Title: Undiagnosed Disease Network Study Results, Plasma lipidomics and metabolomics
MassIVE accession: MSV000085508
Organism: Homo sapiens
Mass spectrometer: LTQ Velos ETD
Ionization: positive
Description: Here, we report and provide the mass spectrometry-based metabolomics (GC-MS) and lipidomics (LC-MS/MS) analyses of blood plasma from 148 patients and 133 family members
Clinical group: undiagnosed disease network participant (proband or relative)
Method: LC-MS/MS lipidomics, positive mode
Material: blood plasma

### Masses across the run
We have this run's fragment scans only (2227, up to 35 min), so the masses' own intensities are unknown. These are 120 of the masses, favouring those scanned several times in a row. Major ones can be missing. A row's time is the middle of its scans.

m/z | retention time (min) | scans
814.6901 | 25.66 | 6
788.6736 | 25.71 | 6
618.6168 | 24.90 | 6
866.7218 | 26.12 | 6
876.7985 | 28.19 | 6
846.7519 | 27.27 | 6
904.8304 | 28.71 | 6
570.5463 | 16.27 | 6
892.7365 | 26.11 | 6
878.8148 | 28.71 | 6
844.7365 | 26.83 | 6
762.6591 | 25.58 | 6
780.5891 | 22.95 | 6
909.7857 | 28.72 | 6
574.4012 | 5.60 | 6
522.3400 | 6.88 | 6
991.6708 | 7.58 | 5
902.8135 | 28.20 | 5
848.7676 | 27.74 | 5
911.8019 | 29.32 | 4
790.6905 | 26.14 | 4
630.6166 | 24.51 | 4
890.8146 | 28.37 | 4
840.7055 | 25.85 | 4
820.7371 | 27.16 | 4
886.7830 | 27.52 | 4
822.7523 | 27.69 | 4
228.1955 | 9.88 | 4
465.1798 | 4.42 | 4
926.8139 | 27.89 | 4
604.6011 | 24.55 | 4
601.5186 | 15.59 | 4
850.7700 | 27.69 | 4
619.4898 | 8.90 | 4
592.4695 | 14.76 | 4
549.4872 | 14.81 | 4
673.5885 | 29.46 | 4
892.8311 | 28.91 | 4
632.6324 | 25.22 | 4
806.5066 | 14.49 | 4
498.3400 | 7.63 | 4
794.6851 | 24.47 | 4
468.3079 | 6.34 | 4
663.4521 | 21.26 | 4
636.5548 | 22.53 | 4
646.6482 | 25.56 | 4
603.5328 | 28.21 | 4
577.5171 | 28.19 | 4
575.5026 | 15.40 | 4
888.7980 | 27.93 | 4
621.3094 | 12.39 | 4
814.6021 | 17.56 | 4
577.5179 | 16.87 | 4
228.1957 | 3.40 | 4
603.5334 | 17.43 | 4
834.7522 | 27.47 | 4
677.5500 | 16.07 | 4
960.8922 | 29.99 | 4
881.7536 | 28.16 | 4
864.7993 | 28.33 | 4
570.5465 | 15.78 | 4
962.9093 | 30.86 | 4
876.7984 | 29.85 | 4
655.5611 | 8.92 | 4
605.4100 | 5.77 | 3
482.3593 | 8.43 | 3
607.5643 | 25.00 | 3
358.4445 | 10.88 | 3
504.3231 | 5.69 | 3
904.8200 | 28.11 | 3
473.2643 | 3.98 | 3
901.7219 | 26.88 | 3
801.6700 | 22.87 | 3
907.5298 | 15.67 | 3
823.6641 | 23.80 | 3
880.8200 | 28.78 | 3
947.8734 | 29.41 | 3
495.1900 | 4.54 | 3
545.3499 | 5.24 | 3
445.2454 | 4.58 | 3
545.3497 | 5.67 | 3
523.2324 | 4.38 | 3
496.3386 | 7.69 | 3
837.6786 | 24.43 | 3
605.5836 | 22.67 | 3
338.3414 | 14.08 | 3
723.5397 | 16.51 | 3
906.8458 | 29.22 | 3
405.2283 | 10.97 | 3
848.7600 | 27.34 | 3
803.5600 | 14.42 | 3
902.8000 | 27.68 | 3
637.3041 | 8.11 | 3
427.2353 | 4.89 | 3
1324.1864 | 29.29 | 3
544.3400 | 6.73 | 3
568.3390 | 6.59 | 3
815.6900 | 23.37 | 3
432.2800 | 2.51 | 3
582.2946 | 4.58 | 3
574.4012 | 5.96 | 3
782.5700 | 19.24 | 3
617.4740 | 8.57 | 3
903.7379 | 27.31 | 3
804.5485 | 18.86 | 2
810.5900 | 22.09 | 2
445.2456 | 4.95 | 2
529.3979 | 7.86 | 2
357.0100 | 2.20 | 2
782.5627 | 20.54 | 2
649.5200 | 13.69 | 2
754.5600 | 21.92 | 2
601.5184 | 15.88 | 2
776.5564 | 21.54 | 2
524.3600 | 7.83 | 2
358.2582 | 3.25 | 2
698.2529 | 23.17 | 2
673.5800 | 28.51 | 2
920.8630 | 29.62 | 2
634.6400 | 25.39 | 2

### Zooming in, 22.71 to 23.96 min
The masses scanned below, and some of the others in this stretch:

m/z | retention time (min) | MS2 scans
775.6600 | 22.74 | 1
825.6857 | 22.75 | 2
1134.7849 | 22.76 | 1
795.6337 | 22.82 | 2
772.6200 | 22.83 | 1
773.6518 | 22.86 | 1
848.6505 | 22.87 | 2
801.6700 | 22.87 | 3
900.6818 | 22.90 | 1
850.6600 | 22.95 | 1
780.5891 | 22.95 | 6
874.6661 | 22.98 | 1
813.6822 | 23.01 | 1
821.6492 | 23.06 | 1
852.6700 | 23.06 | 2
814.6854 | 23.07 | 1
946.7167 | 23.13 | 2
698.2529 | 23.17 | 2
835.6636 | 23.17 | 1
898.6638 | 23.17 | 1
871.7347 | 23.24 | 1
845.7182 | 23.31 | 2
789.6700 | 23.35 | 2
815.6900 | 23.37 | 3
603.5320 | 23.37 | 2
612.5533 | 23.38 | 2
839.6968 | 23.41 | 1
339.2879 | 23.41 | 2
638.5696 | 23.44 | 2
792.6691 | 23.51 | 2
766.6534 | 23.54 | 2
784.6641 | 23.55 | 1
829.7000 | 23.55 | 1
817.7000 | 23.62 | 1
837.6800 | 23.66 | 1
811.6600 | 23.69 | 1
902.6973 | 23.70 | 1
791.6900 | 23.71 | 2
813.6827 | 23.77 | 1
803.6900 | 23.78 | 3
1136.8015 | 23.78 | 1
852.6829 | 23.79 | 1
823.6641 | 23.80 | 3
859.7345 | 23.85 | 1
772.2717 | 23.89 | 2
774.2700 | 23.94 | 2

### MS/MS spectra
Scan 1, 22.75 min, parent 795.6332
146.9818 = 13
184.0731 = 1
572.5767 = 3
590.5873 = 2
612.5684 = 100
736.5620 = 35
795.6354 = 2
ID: Likely formula C44H89N2O6P ([M+Na]+, ion C44H89N2NaO6P+). Confidence 0.76. Likely class: Sphingolipids.
Peak assignments: 146.9818 C2H5NaO4P+ | 736.5620 C41H80NNaO6P+ (C3H9N lost) | 795.6354 C44H89N2NaO6P+ precursor

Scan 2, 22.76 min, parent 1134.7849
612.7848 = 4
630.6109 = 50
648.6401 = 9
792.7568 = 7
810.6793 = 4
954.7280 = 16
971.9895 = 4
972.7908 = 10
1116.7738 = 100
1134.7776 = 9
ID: Likely formula C60H111NO18 ([M+H]+, ion C60H112NO18+). Confidence 1.00. Likely class: Sphingolipids.
Peak assignments: 792.7568 C54H98NO2+ | 810.6793 C48H92NO8+ | 1116.7738 C60H110NO17+ (H2O lost) | 1134.7776 C60H112NO18+ precursor
Structure candidates for C60H111NO18 [M+H]+, most likely first: 13% CCCCCCCCC=CCCCCCCCCCCCCCC(=O)NC(COC1OC(CO)C(OC2OC(CO)C(OC3OC(CO)C(O)C(O)C3O)C(O)C2O)C(O)C1O)C(O)C=CCCCCCCCCCCCCC | 8% iGb3Cer d18:1/24:1, CCCCCCCCC=CCCCCCCCCCCCCCC(=O)NC(COC1OC(CO)C(OC2OC(CO)C(O)C(OC3OC(CO)C(O)C(O)C3O)C2O)C(O)C1O)C(O)C=CCCCCCCCCCCCCC | 5% CCCCCCCCCCCCCCCCCCCCCCCCCCCCCC=CCCC=CC(O)C(COC1OC(CO)C(OC2OC(CO)C(OC3OC(CO)C(O)C(O)C3O)C(O)C2O)C(O)C1O)NC(=O)CCC | 3% CCCCCCCCCCCCCCCCCCCCCCCCCCCCC=CCCC=CC(O)C(COC1OC(CO)C(OC2OC(CO)C(OC3OC(CO)C(O)C(O)C3O)C(O)C2O)C(O)C1O)NC(=O)CCCC | 71% other

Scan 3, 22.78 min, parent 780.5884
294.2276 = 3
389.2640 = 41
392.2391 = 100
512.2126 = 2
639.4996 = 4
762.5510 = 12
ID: The ion is C45H83NO7P+. This scan alone may not settle the call.

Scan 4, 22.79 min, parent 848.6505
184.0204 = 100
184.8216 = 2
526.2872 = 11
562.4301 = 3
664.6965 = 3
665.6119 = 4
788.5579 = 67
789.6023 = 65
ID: Ion formula probably C50H91NO7P+. This scan alone may not settle the call. Much of the strong signal is not assigned to this ion.

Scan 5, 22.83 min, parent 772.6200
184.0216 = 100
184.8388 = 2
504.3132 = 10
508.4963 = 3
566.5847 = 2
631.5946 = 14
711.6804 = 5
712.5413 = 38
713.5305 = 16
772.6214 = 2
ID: Ion formula probably C44H87NO7P+. This scan alone may not settle the call. Much of the strong signal is not assigned to this ion.

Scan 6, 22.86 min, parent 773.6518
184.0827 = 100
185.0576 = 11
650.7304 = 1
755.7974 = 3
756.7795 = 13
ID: Elutes with scan 1, and together they fit one molecule, C44H89N2O6P, as [M+Na]+ there and [M+H]+ here. That would make the ion C44H90N2O6P+.

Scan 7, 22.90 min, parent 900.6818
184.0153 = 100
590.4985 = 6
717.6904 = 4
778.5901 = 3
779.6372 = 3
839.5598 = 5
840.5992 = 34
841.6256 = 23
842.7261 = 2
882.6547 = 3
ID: Tentatively the lipid PC O-46:8 (C54H94NO7P, [M+H]+). This scan alone may not settle the call. Confidence 0.68.
Peak assignments: 184.0153 C7H7NO3P+ | 840.5992 C51H85O7P+•

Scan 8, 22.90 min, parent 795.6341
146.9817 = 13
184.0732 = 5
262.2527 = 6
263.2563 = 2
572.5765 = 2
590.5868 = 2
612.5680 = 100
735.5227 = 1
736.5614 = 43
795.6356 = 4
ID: Likely formula C44H89N2O6P ([M+Na]+, ion C44H89N2NaO6P+). Confidence 0.76. Likely class: Sphingolipids.
Peak assignments: 146.9817 C2H5NaO4P+ | 262.2527 C18H32N+ | 612.5680 C39H75NNaO2+ | 736.5614 C41H80NNaO6P+ (C3H9N lost) | 795.6356 C44H89N2NaO6P+ precursor

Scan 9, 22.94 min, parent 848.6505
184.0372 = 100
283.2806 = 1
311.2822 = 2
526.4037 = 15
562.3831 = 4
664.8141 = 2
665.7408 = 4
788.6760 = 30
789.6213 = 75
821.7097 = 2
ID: Likely formula C50H90NO7P ([M+H]+, ion C50H91NO7P+). This scan alone may not settle the call. Confidence 0.74.
Peak assignments: 184.0372 C4H11NO5P+ | 526.4037 C30H57NO4P+

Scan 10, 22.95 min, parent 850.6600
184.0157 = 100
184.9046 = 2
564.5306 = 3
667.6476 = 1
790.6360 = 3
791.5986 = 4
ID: Ion formula probably C50H91NO7P+. The selected precursor is its M+2 isotope peak. Confidence 0.52.

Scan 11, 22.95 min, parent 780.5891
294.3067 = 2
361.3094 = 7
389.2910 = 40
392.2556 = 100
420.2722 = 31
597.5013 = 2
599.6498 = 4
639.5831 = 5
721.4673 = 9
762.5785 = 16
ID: Ion formula probably C45H83NO7P+. Confidence 0.64.
Peak assignments: 361.3094 C24H41O2+ | 392.2556 C19H39NO5P+ | 639.5831 C40H80O3P+ | 762.5785 C45H81NO6P+ (H2O lost)

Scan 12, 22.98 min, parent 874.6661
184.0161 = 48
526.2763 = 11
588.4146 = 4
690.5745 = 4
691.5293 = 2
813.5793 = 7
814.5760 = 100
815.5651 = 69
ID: Ion formula probably C52H93NO7P+. This scan alone may not settle the call. Much of the strong signal is not assigned to this ion.

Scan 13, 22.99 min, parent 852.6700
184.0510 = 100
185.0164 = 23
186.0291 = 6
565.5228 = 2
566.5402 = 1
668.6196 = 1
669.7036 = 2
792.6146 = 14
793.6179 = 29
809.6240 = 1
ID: Ion formula probably C50H93NO7P+. The selected precursor is its M+2 isotope peak. Confidence 0.55.

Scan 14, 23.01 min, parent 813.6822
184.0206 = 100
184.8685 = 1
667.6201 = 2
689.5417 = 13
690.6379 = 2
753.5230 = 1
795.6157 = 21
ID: Ion formula probably C47H94N2O6P+. This scan alone may not settle the call. Much of the strong signal is not assigned to this ion.

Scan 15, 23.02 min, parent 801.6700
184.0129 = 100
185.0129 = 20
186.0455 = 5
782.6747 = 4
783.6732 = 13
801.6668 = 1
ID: Ion formula probably C46H92N2O6P+. The selected precursor is its M+2 isotope peak. Confidence 0.51.

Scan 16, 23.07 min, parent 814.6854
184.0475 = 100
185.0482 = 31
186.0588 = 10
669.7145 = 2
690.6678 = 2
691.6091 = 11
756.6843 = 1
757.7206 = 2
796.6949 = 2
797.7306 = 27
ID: Ion formula probably C47H94N2O6P+. The selected precursor is its M+1 isotope peak.

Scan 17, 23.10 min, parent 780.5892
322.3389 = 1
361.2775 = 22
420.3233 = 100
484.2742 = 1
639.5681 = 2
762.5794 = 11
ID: Ion formula probably C45H83NO7P+. Confidence 0.82.
Peak assignments: 361.2775 C26H35N+• | 420.3233 C22H47NO4P+ | 762.5794 C45H81NO6P+ (H2O lost)

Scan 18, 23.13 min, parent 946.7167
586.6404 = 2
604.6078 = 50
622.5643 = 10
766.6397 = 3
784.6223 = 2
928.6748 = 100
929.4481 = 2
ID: Ion formula probably C52H100NO13+. Much of the strong signal is not assigned to this ion.

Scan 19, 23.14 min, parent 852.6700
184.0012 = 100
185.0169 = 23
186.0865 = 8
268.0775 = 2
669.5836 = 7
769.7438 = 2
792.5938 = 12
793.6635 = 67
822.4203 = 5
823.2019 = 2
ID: Ion formula probably C50H93NO7P+. The selected precursor is its M+2 isotope peak.

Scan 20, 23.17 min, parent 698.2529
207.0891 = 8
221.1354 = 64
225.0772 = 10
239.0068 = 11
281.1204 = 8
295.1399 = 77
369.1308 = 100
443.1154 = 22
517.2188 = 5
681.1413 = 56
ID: Reads as siloxane background ion. This scan alone may not settle the call. Confidence 0.93.

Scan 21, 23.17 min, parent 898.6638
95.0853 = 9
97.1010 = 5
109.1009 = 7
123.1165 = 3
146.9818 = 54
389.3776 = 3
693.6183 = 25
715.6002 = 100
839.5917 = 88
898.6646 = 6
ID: Tentatively the lipid PC O-44:6 (C52H94NO7P, [M+Na]+). Confidence 0.67.
Peak assignments: 95.0853 C7H11+ | 97.1010 C7H13+ | 109.1009 C8H13+ | 146.9818 C2H5NaO4P+ | 693.6183 C47H81O3+ | 839.5917 C49H85NaO7P+ (C3H9N lost) | 898.6646 C52H94NNaO7P+ precursor

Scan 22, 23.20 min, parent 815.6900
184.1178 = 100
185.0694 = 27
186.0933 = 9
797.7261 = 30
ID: Ion formula probably C47H94N2O6P+. The selected precursor is its M+2 isotope peak.

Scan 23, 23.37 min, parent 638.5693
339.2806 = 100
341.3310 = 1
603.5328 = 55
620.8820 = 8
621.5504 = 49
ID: Ion formula probably C39H76NO5+.

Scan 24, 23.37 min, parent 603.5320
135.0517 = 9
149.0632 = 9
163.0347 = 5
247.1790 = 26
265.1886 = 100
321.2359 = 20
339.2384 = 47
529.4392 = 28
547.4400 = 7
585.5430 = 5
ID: The ion is C39H71O4+. This scan alone may not settle the call. Much of the strong signal is not assigned to this ion.

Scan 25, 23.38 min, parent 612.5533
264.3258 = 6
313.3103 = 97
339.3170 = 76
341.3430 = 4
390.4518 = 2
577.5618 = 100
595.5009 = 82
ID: Ion formula probably C37H74NO5+. Much of the strong signal is not assigned to this ion.

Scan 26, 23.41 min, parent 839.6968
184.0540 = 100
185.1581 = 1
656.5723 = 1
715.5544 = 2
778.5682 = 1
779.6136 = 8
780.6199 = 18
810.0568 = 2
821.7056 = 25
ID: Ion formula probably C49H96N2O6P+. This scan alone may not settle the call.

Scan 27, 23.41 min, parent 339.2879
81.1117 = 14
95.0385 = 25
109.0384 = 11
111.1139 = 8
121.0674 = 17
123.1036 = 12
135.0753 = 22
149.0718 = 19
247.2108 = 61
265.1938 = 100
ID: The ion is C21H39O3+. This scan alone may not settle the call. Much of the strong signal is not assigned to this ion.

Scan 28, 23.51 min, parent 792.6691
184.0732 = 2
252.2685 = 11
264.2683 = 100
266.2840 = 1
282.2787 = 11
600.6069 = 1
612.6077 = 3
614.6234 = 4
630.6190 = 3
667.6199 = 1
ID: Probably HexCer 42:2;O2, C48H91NO8, as [M+H-H2O]+. Confidence 0.82.
Peak assignments: 252.2685 C17H34N+ | 264.2683 C18H34N+ | 282.2787 C18H36NO+ | 614.6234 C42H80NO+

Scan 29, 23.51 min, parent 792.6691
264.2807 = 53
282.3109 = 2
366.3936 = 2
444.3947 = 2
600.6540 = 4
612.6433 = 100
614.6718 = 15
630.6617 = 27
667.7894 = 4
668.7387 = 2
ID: Probably HexCer 42:2;O2, C48H91NO8, as [M+H-H2O]+. This scan alone may not settle the call. Confidence 0.76.
Peak assignments: 612.6433 C43H82N+

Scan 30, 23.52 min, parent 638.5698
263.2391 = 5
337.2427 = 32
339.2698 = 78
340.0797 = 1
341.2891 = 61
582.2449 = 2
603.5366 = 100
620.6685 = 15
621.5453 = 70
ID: Likely formula C39H72O5 ([M+NH4]+, ion C39H76NO5+).

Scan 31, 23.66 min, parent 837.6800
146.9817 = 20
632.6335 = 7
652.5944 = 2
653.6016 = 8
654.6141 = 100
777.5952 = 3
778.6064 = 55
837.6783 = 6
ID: Probably SM 42:1;O2, C47H95N2O6P, as [M+Na]+. Confidence 0.87.
Peak assignments: 146.9817 C2H5NaO4P+ | 654.6141 C42H81NNaO2+ | 778.6064 C44H86NNaO6P+ (C3H9N lost) | 837.6783 C47H95N2NaO6P+ precursor

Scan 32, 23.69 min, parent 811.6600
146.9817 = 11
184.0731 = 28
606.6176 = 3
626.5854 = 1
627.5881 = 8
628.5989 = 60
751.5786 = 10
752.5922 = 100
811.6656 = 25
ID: Probably SM 40:0;O2, C45H93N2O6P, as [M+Na]+. Confidence 0.77.
Peak assignments: 146.9817 C2H5NaO4P+ | 628.5989 C40H79NNaO2+ | 752.5922 C42H84NNaO6P+ (C3H9N lost) | 811.6656 C45H93N2NaO6P+ precursor

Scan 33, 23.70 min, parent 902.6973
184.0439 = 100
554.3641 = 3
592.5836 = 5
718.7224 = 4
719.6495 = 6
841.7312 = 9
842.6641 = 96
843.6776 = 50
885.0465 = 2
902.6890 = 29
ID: Ion formula probably C54H97NO7P+. This scan alone may not settle the call.

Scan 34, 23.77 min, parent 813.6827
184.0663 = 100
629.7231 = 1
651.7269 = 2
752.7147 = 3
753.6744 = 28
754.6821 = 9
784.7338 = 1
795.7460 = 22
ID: The ion is C47H94N2O6P+. This scan alone may not settle the call.

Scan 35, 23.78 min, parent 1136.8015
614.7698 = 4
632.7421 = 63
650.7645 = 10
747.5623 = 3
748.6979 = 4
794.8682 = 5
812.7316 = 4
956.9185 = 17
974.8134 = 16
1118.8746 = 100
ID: Ion formula probably C60H114NO18+. This scan alone may not settle the call. Much of the strong signal is not assigned to this ion.

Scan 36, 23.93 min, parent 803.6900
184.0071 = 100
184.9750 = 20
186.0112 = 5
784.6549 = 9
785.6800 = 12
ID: Ion formula probably C46H94N2O6P+. The selected precursor is its M+2 isotope peak.

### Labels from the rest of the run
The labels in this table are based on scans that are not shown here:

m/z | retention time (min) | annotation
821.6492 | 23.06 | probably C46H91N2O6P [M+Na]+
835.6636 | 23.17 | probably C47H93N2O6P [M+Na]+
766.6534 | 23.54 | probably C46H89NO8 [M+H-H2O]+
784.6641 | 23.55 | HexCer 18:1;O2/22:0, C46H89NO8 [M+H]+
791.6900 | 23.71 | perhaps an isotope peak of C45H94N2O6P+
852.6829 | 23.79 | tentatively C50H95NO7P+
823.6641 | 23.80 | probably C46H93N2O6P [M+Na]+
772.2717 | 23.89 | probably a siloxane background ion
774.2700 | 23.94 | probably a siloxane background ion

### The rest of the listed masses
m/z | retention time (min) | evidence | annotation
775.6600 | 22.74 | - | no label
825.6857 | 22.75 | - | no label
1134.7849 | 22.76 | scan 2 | probably C60H111NO18 [M+H]+
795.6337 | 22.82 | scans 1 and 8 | probably C44H89N2O6P [M+Na]+
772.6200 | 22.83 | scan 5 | tentatively C44H87NO7P+ (the spectrum may be mixed)
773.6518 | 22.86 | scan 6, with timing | probably [M+H]+ of the molecule that gives 795.6337 (C44H89N2O6P)
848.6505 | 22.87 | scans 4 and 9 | probably C50H90NO7P [M+H]+
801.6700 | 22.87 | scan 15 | perhaps an isotope peak of C46H92N2O6P+
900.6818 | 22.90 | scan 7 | tentatively PC O-46:8, C54H94NO7P [M+H]+
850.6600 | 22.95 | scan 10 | perhaps an isotope peak of C50H91NO7P+
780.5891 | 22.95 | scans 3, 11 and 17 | probably C45H83NO7P+
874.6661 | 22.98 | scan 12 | tentatively C52H93NO7P+ (the spectrum may be mixed)
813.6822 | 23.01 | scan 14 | tentatively C47H94N2O6P+ (the spectrum may be mixed)
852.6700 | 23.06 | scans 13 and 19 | perhaps an isotope peak of C50H93NO7P+
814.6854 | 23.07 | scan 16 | perhaps an isotope peak of C47H94N2O6P+
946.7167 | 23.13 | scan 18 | tentatively C52H100NO13+ (the spectrum may be mixed)
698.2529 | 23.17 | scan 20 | probably a siloxane background ion
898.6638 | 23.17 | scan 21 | tentatively PC O-44:6, C52H94NO7P [M+Na]+
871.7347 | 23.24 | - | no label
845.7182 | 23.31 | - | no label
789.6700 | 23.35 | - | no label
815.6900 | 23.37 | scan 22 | perhaps an isotope peak of C47H94N2O6P+
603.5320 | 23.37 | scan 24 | probably C39H71O4+ (the spectrum may be mixed)
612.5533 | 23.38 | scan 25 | tentatively C37H74NO5+ (the spectrum may be mixed)
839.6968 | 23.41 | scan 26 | tentatively C49H96N2O6P+
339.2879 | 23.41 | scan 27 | probably C21H39O3+ (the spectrum may be mixed)
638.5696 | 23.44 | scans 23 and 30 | probably C39H72O5 [M+NH4]+
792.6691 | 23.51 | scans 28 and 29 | likely HexCer 42:2;O2, C48H91NO8 [M+H-H2O]+
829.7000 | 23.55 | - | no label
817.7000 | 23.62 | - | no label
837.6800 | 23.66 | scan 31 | likely SM 42:1;O2, C47H95N2O6P [M+Na]+
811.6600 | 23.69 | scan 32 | likely SM 40:0;O2, C45H93N2O6P [M+Na]+
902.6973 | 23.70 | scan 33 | tentatively C54H97NO7P+
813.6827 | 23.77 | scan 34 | probably C47H94N2O6P+
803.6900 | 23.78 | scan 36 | perhaps an isotope peak of C46H94N2O6P+
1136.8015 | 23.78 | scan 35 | tentatively C60H114NO18+ (the spectrum may be mixed)
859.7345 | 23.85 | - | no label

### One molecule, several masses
- At 22.82 min, 2 masses probably come from one molecule, C44H89N2O6P: 795.6337 [M+Na]+ and 773.6518 [M+H]+.